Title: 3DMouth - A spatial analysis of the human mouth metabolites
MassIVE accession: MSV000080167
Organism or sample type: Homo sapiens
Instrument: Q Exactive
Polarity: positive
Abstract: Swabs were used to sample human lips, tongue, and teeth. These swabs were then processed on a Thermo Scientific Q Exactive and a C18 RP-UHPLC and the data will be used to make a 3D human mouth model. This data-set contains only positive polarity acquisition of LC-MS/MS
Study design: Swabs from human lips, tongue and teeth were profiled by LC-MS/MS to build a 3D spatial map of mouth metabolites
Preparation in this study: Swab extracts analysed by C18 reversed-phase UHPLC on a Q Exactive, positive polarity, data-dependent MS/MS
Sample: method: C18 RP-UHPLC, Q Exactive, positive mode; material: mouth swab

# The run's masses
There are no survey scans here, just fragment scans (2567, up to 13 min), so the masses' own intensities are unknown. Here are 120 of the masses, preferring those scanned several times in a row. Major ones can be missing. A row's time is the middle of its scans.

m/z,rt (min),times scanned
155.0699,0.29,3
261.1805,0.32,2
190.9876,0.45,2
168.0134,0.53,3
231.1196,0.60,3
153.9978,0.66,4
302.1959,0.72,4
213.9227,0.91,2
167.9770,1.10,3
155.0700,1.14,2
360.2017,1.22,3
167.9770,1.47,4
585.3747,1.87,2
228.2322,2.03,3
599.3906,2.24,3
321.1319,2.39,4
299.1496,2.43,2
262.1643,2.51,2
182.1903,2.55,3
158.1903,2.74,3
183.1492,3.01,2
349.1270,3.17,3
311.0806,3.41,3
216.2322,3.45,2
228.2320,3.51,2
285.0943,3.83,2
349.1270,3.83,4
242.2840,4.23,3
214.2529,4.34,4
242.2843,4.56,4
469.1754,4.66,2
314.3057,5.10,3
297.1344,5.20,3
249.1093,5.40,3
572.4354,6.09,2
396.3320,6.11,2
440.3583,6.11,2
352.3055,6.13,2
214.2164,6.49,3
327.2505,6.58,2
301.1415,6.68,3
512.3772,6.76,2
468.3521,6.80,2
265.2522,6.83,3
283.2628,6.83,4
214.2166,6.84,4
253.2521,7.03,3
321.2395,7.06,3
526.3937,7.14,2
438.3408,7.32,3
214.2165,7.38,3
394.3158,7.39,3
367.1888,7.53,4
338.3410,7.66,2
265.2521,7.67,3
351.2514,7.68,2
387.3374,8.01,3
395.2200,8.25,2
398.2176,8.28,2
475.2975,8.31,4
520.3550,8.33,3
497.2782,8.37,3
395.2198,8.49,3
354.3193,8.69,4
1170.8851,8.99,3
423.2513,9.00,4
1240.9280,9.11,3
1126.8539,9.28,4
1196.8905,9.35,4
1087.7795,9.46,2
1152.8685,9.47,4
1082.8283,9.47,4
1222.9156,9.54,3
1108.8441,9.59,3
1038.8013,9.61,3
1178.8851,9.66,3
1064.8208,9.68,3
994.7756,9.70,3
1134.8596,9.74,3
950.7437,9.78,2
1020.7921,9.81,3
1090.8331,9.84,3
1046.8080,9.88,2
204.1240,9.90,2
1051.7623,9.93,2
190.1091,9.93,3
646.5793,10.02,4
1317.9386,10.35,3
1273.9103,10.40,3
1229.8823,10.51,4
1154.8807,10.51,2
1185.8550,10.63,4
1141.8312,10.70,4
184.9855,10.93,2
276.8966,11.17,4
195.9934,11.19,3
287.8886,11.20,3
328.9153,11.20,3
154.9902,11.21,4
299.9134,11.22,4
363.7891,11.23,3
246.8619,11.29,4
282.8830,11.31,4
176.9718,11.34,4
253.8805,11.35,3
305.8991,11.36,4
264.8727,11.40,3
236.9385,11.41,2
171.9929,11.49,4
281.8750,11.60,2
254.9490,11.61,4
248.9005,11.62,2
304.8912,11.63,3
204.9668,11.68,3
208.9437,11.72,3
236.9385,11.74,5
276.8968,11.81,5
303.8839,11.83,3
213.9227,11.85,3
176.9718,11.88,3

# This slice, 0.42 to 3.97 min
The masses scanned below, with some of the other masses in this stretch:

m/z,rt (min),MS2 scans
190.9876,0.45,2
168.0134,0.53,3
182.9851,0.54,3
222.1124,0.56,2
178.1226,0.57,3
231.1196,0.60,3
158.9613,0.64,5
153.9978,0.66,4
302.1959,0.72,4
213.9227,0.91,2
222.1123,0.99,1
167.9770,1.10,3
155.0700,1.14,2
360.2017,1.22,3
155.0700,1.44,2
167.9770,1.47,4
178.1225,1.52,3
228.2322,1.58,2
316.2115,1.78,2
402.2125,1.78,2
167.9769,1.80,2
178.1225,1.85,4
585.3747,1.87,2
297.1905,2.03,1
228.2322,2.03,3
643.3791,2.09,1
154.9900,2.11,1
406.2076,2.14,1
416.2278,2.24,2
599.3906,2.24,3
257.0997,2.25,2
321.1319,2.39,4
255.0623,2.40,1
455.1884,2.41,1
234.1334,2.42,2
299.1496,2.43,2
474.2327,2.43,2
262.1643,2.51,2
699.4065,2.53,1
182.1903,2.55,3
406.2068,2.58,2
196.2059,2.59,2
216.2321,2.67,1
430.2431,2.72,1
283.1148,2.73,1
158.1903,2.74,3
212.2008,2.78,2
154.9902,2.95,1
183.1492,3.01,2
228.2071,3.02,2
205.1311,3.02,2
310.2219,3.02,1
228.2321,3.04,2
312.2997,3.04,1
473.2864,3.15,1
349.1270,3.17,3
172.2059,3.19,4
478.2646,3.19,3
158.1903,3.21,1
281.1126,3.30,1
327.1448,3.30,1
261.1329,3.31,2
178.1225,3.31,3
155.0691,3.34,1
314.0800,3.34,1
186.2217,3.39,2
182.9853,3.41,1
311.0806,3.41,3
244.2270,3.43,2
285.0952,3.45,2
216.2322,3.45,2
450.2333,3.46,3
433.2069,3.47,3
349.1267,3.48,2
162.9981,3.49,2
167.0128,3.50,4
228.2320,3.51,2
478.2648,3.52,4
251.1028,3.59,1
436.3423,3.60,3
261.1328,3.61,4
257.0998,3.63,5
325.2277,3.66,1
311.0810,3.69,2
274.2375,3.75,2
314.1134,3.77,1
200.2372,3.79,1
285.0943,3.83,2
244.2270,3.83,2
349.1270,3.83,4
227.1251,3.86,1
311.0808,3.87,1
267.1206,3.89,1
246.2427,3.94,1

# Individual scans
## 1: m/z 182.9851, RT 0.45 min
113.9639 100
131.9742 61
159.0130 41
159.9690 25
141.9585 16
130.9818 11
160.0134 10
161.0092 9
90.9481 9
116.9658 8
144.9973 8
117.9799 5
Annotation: Reads as inorganic or metal-containing ion. Estimated probability 0.80.

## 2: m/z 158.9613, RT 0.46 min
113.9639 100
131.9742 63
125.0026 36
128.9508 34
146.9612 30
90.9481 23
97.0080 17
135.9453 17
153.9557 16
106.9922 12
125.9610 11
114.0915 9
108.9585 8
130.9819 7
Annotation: Reads as salt cluster ion. Estimated probability 0.80.

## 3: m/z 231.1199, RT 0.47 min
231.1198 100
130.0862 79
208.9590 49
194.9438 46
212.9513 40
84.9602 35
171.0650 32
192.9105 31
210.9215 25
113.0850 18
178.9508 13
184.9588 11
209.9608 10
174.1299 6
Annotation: Best ion formula, uncertain: C9H20NaO5+. A better scan would help confirm this. Some main peaks are unassigned, so the spectrum may be mixed.

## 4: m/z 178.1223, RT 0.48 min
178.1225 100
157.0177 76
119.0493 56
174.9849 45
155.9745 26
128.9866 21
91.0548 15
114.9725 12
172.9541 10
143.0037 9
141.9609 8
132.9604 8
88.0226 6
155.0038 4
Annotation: Best ion formula, uncertain: C11H16NO+. A better scan would help confirm this. Some main peaks are unassigned, so the spectrum may be mixed.

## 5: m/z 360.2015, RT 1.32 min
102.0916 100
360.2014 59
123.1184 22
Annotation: Likely formula C17H29NO7 ([M+H]+, ion C17H30NO7+). Estimated probability 0.92.
Fragment ions: 360.2014 C17H30NO7+ (precursor); 123.1184 C9H15+; 102.0916 C5H12NO+
Ranked candidates for C17H29NO7 [M+H]+: CC1(C)CC(OC(=O)CC(CC(=O)O)C(=O)O)CC(C)(C)N1CCO (in silico) (0.13); not listed (0.87)

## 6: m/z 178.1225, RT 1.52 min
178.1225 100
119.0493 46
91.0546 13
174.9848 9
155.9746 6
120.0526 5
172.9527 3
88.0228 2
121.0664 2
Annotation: Ion formula C11H16NO+; adduct and structure open. Estimated probability 1.00.
Fragment ions: 178.1225 C11H16NO+ (precursor); 121.0664 C8H9O+; 119.0493 C8H7O+; 91.0546 C7H7+

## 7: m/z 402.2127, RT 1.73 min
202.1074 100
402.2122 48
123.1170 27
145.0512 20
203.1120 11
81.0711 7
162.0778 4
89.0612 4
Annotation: Likely formula C19H31NO8 ([M+H]+, ion C19H32NO8+). Estimated probability 0.97. Likely class: Carboxylic acids and derivatives.
Fragment ions: 402.2122 C19H32NO8+ (precursor); 202.1074 C9H16NO4+; 162.0778 C6H12NO4+; 145.0512 C6H9O4+; 123.1170 C9H15+; 89.0612 C4H9O2+; 81.0711 C6H9+
Ranked candidates for C19H31NO8 [M+H]+: CC1(C)CC(OC(=O)CCC(=O)O)CC(C)(C)N1CCOC(=O)CCC(=O)O (in silico) (0.22); not listed (0.78)

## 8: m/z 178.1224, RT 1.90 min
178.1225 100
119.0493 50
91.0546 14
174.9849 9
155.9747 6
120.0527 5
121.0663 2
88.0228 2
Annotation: Ion formula C11H16NO+; adduct and structure open. Estimated probability 1.00.
Fragment ions: 178.1225 C11H16NO+ (precursor); 121.0663 C8H9O+; 119.0493 C8H7O+; 91.0546 C7H7+

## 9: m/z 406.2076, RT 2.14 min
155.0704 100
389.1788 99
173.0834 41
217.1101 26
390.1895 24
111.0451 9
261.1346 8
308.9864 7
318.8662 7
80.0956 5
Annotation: Ion formula C18H32NO9+; adduct and structure open. Estimated probability 0.99.
Fragment ions: 390.1895 C18H30O9+•; 261.1346 C12H21O6+; 217.1101 C13H15NO2+•; 173.0834 C11H11NO+•; 155.0704 C8H11O3+; 111.0451 C6H7O2+

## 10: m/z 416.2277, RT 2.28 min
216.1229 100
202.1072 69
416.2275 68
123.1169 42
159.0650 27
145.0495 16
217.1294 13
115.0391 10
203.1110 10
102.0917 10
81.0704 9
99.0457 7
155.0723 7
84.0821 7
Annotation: Likely formula C20H33NO8 ([M+H]+, ion C20H34NO8+). Estimated probability 0.95.
Fragment ions: 416.2275 C20H34NO8+ (precursor); 216.1229 C10H18NO4+; 202.1072 C9H16NO4+; 159.0650 C7H11O4+; 145.0495 C6H9O4+; 123.1169 C9H15+; 115.0391 C5H7O3+; 102.0917 C5H12NO+; 99.0457 C5H7O2+; 84.0821 C5H10N+; 81.0704 C6H9+

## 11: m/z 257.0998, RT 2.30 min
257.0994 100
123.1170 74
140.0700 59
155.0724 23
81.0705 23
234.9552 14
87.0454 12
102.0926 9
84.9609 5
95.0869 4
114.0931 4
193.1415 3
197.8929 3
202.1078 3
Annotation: Likely formula C10H18O6 ([M+Na]+, ion C10H18NaO6+). Another ion of the same compound would help confirm this. Estimated probability 0.92.
Fragment ions: 257.0994 C10H18NaO6+ (precursor); 95.0869 C7H11+; 87.0454 C4H7O2+; 81.0705 C6H9+

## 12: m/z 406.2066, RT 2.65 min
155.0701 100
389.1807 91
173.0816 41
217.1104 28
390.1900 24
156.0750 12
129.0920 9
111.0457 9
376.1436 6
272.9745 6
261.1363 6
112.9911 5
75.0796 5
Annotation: Ion formula C18H32NO9+; adduct and structure open. Estimated probability 0.99.
Fragment ions: 390.1900 C18H30O9+•; 389.1807 C18H29O9+; 261.1363 C12H21O6+; 217.1104 C13H15NO2+•; 173.0816 C8H13O4+; 155.0701 C8H11O3+; 129.0920 C7H13O2+; 111.0457 C6H7O2+; 75.0796 C4H11O+

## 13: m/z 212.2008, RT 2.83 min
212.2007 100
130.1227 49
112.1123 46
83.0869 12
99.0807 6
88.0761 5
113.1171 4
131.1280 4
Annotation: Likely formula C13H25NO ([M+H]+, ion C13H26NO+). Estimated probability 0.97.
Fragment ions: 212.2007 C13H26NO+ (precursor); 130.1227 C7H16NO+; 112.1123 C7H14N+; 99.0807 C6H11O+; 88.0761 C4H10NO+; 83.0869 C6H11+
Ranked candidates for C13H25NO [M+H]+: N-cyclohexyl-N-methylcyclohexanamine oxide, C[N+]([O-])(C1CCCCC1)C1CCCCC1 (in silico) (0.09); 2-[cyclohexyl(methyl)amino]cyclohexan-1-ol, CN(C1CCCCC1)C1CCCCC1O (0.07); not listed (0.84)

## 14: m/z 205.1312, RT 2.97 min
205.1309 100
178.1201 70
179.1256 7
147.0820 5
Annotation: Ion formula C10H18N2NaO+; adduct and structure open. Estimated probability 0.94.
Fragment ions: 205.1309 C10H18N2NaO+ (precursor); 178.1201 C9H17NNaO+

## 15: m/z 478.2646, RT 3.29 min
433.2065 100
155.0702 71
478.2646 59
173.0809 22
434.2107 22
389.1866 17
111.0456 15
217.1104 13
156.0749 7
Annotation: Best ion formula, uncertain: C22H40NO10+. Another ion of the same compound would help confirm this. Estimated probability 0.78.
Fragment ions: 478.2646 C22H40NO10+ (precursor); 433.2065 C20H33O10+; 217.1104 C13H15NO2+•; 173.0809 C8H13O4+; 155.0702 C8H11O3+; 111.0456 C6H7O2+

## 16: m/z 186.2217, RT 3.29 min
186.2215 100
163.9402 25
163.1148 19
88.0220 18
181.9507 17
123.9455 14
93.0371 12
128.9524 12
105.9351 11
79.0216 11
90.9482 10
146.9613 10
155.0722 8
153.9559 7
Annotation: Best ion formula, uncertain: C12H28N+. Possibly formed in the source. Some main peaks are unassigned, so the spectrum may be mixed.

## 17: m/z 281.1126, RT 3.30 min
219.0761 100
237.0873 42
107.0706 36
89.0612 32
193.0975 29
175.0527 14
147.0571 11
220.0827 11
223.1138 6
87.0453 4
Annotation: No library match. Ranked ion formulas (unconfirmed): C13H17N2O5+ 0.20. By mass alone: 107.0706 C4H11O3+, 89.0612 C4H9O2+. Commonly read as 89.0612 (polyethylene glycol unit), though other structures fit.

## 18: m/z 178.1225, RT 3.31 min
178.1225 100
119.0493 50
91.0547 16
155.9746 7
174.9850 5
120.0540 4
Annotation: Ion formula C11H16NO+; adduct and structure open. A better scan would help confirm this. Estimated probability 0.97.
Fragment ions: 178.1225 C11H16NO+ (precursor); 119.0493 C8H7O+; 91.0547 C7H7+

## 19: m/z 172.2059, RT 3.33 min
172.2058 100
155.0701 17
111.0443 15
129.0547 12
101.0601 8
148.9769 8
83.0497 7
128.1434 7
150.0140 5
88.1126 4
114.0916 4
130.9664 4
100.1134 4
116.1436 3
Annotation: Best ion formula, uncertain: C11H26N+. This spectrum alone may not be enough to confirm it.

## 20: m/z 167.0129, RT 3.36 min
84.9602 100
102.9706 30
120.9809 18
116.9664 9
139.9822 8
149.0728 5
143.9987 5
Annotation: Reads as inorganic or metal-containing ion. Estimated probability 0.80.

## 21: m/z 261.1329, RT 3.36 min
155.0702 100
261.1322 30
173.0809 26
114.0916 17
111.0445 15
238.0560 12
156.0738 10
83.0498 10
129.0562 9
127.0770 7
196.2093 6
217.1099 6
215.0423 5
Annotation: Reads as magnesium adduct ion (MgC12H19N3O2+). Estimated probability 0.65.

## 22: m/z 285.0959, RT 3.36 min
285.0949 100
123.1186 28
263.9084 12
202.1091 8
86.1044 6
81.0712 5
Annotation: Best ion formula, uncertain: C11H18NaO7+. Another ion of the same compound would help confirm this. Estimated probability 0.87.
Fragment ions: 285.0949 C11H18NaO7+ (precursor); 123.1186 C9H15+; 81.0712 C6H9+

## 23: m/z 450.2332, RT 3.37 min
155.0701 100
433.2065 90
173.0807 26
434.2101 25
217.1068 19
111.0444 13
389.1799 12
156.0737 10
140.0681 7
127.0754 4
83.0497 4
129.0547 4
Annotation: [M+NH4]+ of C20H32O10, probably 1,4,7,14,17,20-hexaoxacyclohexacosane-8,13,21,26-tetrone, O=C1CCCCC(=O)OCCOCCOC(=O)CCCCC(=O)OCCOCCO1. Estimated probability 0.74. Likely class: Carboxylic acids and derivatives.
Fragment ions: 433.2065 C20H33O10+; 389.1799 C18H29O9+; 217.1068 C10H17O5+; 173.0807 C8H13O4+; 155.0701 C8H11O3+; 129.0547 C6H9O3+; 127.0754 C7H11O2+; 111.0444 C6H7O2+; 83.0497 C5H7O+
Ranked candidates for C20H32O10 [M+NH4]+: 1,4,7,14,17,20-hexaoxacyclohexacosane-8,13,21,26-tetrone, O=C1CCCCC(=O)OCCOCCOC(=O)CCCCC(=O)OCCOCCO1 (0.74); not listed (0.26)

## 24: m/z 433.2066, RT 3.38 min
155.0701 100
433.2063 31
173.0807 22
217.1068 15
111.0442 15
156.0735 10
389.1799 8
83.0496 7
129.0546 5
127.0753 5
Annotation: [M+H]+ of C20H32O10; best candidate, uncertain: 1,4,7,14,17,20-hexaoxacyclohexacosane-8,13,21,26-tetrone, O=C1CCCCC(=O)OCCOCCOC(=O)CCCCC(=O)OCCOCCO1. Estimated probability 0.67.
Fragment ions: 433.2063 C20H33O10+ (precursor); 389.1799 C18H29O9+; 217.1068 C10H17O5+; 173.0807 C8H13O4+; 155.0701 C8H11O3+; 129.0546 C6H9O3+; 127.0753 C7H11O2+; 111.0442 C6H7O2+; 83.0496 C5H7O+
Ranked candidates for C20H32O10 [M+H]+: 1,4,7,14,17,20-hexaoxacyclohexacosane-8,13,21,26-tetrone, O=C1CCCCC(=O)OCCOCCOC(=O)CCCCC(=O)OCCOCCO1 (0.67); not listed (0.33)

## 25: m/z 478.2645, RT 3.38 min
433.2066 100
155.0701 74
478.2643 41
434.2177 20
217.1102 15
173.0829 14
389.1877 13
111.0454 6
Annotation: Best ion formula, uncertain: C22H40NO10+. Another ion of the same compound would help confirm this. Estimated probability 0.75.
Fragment ions: 478.2643 C22H40NO10+ (precursor); 434.2177 C20H34O10+•; 433.2066 C20H33O10+; 217.1102 C13H15NO2+•; 173.0829 C8H13O4+; 155.0701 C8H11O3+; 111.0454 C6H7O2+

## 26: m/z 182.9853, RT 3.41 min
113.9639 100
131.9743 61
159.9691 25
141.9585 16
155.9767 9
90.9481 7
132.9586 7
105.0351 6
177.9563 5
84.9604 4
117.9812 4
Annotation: Reads as inorganic or metal-containing ion. Estimated probability 0.80.

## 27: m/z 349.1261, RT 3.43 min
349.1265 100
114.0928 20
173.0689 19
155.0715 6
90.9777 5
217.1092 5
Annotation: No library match. Ranked ion formulas (unconfirmed): C13H21N2O9+ 0.08. By mass alone: 114.0928 C6H12NO+.

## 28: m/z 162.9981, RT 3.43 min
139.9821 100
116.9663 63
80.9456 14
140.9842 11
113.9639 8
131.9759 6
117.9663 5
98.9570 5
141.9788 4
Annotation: Reads as inorganic or metal-containing ion. Estimated probability 0.80.

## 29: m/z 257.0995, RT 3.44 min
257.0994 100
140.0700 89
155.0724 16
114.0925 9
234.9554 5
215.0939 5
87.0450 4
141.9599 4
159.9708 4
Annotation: Ion formula C10H18NaO6+; adduct and structure open. Another ion of the same compound would help confirm this. Some main peaks are unassigned, so the spectrum may be mixed.

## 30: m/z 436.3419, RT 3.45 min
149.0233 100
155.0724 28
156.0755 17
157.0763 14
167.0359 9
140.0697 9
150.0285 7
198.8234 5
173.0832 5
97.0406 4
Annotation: Likely formula C26H42O4 ([M+NH4]+, ion C26H46NO4+). Estimated probability 0.78. Likely class: Benzene and substituted derivatives. A better scan would help confirm this.
Fragment ions: 167.0359 C8H7O4+; 149.0233 C8H5O3+
Ranked candidates for C26H42O4 [M+NH4]+: Dinonyl phthalate, CCCCCCCCCOC(=O)c1ccccc1C(=O)OCCCCCCCCC (0.07); dinonan-2-yl benzene-1,3-dicarboxylate, CCCCCCCC(C)OC(=O)c1cccc(C(=O)OC(C)CCCCCCC)c1 (0.03); not listed (0.90)

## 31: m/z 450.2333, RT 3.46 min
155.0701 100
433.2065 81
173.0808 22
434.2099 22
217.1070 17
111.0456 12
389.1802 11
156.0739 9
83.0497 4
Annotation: [M+NH4]+ of C20H32O10, probably 1,4,7,14,17,20-hexaoxacyclohexacosane-8,13,21,26-tetrone, O=C1CCCCC(=O)OCCOCCOC(=O)CCCCC(=O)OCCOCCO1. Estimated probability 0.74. Likely class: Carboxylic acids and derivatives.
Fragment ions: 433.2065 C20H33O10+; 389.1802 C18H29O9+; 217.1070 C10H17O5+; 173.0808 C8H13O4+; 155.0701 C8H11O3+; 111.0456 C6H7O2+; 83.0497 C5H7O+
Ranked candidates for C20H32O10 [M+NH4]+: 1,4,7,14,17,20-hexaoxacyclohexacosane-8,13,21,26-tetrone, O=C1CCCCC(=O)OCCOCCOC(=O)CCCCC(=O)OCCOCCO1 (0.74); not listed (0.26)

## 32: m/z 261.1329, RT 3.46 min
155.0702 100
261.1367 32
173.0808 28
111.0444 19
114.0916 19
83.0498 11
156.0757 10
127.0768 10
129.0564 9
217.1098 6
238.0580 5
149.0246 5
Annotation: Reads as magnesium adduct ion (MgC12H19N3O2+). Estimated probability 0.65.

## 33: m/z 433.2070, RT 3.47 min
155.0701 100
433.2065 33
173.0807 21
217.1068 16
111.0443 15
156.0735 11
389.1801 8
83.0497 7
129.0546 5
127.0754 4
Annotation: [M+H]+ of C20H32O10; best candidate, uncertain: 1,4,7,14,17,20-hexaoxacyclohexacosane-8,13,21,26-tetrone, O=C1CCCCC(=O)OCCOCCOC(=O)CCCCC(=O)OCCOCCO1. Estimated probability 0.67.
Fragment ions: 433.2065 C20H33O10+ (precursor); 389.1801 C18H29O9+; 217.1068 C10H17O5+; 173.0807 C8H13O4+; 155.0701 C8H11O3+; 129.0546 C6H9O3+; 127.0754 C7H11O2+; 111.0443 C6H7O2+; 83.0497 C5H7O+
Ranked candidates for C20H32O10 [M+H]+: 1,4,7,14,17,20-hexaoxacyclohexacosane-8,13,21,26-tetrone, O=C1CCCCC(=O)OCCOCCOC(=O)CCCCC(=O)OCCOCCO1 (0.67); not listed (0.33)

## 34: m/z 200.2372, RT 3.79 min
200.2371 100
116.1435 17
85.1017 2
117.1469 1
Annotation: Ion formula C13H30N+; adduct and structure open. Estimated probability 1.00.
Fragment ions: 200.2371 C13H30N+ (precursor); 116.1435 C7H18N+; 85.1017 C6H13+

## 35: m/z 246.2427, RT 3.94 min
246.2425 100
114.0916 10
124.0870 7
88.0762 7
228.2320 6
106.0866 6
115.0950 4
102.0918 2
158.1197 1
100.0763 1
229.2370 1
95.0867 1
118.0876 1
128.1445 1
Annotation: Ion formula C14H32NO2+; adduct and structure open. Estimated probability 1.00.
Fragment ions: 246.2425 C14H32NO2+ (precursor); 228.2320 C14H30NO+; 95.0867 C7H11+

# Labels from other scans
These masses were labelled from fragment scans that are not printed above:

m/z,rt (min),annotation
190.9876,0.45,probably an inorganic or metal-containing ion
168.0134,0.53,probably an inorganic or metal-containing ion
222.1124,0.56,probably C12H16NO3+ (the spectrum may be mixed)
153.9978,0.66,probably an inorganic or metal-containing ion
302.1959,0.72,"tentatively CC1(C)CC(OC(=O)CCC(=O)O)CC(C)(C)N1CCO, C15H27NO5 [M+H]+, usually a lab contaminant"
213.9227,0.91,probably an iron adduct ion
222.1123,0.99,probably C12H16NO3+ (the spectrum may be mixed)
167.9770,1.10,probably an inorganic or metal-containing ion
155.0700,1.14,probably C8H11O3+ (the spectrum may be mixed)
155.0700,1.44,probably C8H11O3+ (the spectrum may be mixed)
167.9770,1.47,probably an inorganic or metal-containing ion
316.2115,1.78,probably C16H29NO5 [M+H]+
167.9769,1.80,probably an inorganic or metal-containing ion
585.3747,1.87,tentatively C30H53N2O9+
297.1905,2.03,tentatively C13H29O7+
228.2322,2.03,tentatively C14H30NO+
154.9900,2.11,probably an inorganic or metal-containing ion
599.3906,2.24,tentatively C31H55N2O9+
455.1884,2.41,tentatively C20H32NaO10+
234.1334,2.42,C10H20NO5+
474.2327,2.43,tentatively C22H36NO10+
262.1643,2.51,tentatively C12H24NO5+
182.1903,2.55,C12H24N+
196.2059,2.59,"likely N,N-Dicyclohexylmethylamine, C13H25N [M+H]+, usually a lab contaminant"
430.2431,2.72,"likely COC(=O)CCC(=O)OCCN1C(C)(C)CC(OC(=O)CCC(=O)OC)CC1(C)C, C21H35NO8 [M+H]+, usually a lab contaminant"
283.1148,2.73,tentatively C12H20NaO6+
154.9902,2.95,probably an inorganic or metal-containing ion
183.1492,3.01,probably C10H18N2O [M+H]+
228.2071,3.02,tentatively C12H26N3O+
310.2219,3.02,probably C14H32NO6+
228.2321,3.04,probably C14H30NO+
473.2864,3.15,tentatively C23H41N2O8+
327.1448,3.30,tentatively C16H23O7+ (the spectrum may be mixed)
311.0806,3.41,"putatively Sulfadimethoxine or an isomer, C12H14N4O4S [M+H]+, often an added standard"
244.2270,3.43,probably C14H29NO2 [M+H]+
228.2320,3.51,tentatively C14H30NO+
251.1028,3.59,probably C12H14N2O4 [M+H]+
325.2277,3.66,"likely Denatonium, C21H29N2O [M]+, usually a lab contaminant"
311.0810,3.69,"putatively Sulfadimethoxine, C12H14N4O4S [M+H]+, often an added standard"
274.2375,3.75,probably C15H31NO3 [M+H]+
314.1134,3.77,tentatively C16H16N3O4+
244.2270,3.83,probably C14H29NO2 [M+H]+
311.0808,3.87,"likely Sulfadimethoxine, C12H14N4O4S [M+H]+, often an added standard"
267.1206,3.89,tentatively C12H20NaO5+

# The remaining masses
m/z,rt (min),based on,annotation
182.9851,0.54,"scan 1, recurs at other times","probably an inorganic or metal-containing ion (perhaps background, or a peak's tail)"
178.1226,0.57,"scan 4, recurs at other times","tentatively C11H16NO+ (the spectrum may be mixed) (perhaps background, or a peak's tail)"
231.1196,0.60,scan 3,tentatively C9H20NaO5+ (the spectrum may be mixed)
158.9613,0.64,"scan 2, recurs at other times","probably a salt cluster ion (perhaps background, or a peak's tail)"
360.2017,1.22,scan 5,probably C17H29NO7 [M+H]+
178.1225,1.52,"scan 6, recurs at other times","C11H16NO+ (perhaps background, or a peak's tail)"
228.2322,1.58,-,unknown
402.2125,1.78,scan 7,probably C19H31NO8 [M+H]+
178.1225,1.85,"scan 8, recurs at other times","C11H16NO+ (perhaps background, or a peak's tail)"
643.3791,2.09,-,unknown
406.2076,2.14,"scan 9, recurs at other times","C18H32NO9+ (perhaps background, or a peak's tail)"
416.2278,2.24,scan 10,probably C20H33NO8 [M+H]+
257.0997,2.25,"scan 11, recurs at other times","probably C10H18O6 [M+Na]+ (perhaps background, or a peak's tail)"
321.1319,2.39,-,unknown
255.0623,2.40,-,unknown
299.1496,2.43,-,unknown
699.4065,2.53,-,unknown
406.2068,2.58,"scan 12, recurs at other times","C18H32NO9+ (perhaps background, or a peak's tail)"
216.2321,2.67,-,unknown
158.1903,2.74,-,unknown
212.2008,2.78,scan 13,probably C13H25NO [M+H]+
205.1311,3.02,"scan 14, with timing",probably [M+Na]+ of the molecule that gives 183.1492 (C10H18N2O)
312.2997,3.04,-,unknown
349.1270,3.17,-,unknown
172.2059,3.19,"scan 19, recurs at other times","tentatively C11H26N+ (perhaps background, or a peak's tail)"
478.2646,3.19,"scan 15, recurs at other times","tentatively C22H40NO10+ (perhaps background, or a peak's tail)"
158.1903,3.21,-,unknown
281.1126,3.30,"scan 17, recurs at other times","unknown (perhaps background, or a peak's tail)"
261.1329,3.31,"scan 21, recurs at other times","probably a magnesium adduct ion (perhaps background, or a peak's tail)"
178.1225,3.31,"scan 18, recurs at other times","probably C11H16NO+ (perhaps background, or a peak's tail)"
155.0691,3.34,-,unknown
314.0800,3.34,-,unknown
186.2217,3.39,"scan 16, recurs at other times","tentatively C12H28N+ (the spectrum may be mixed) (perhaps background, or a peak's tail)"
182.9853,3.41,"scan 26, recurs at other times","probably an inorganic or metal-containing ion (perhaps background, or a peak's tail)"
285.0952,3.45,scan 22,tentatively C11H18NaO7+
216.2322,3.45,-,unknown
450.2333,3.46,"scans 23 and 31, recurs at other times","likely 1,4,7,14,17,20-hexaoxacyclohexacosane-8,13,21,26-tetrone, C20H32O10 [M+NH4]+, usually a lab contaminant (perhaps background, or a peak's tail)"
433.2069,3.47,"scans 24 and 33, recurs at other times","tentatively 1,4,7,14,17,20-hexaoxacyclohexacosane-8,13,21,26-tetrone, C20H32O10 [M+H]+, usually a lab contaminant (perhaps background, or a peak's tail)"
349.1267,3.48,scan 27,unknown
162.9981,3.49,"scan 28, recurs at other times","probably an inorganic or metal-containing ion (perhaps background, or a peak's tail)"
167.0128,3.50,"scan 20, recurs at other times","probably an inorganic or metal-containing ion (perhaps background, or a peak's tail)"
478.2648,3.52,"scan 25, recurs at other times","tentatively C22H40NO10+ (perhaps background, or a peak's tail)"
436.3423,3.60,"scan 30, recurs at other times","probably C26H42O4 [M+NH4]+ (perhaps background, or a peak's tail)"
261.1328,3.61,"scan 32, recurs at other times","probably a magnesium adduct ion (perhaps background, or a peak's tail)"
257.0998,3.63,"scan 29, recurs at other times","probably C10H18NaO6+ (the spectrum may be mixed) (perhaps background, or a peak's tail)"
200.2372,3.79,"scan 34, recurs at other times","C13H30N+ (perhaps background, or a peak's tail)"
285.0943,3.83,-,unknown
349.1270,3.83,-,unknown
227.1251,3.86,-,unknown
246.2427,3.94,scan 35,C14H32NO2+

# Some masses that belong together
- At 3.01 min, 2 masses probably come from one molecule, C10H18N2O: 183.1492 [M+H]+ and 205.1311 [M+Na]+.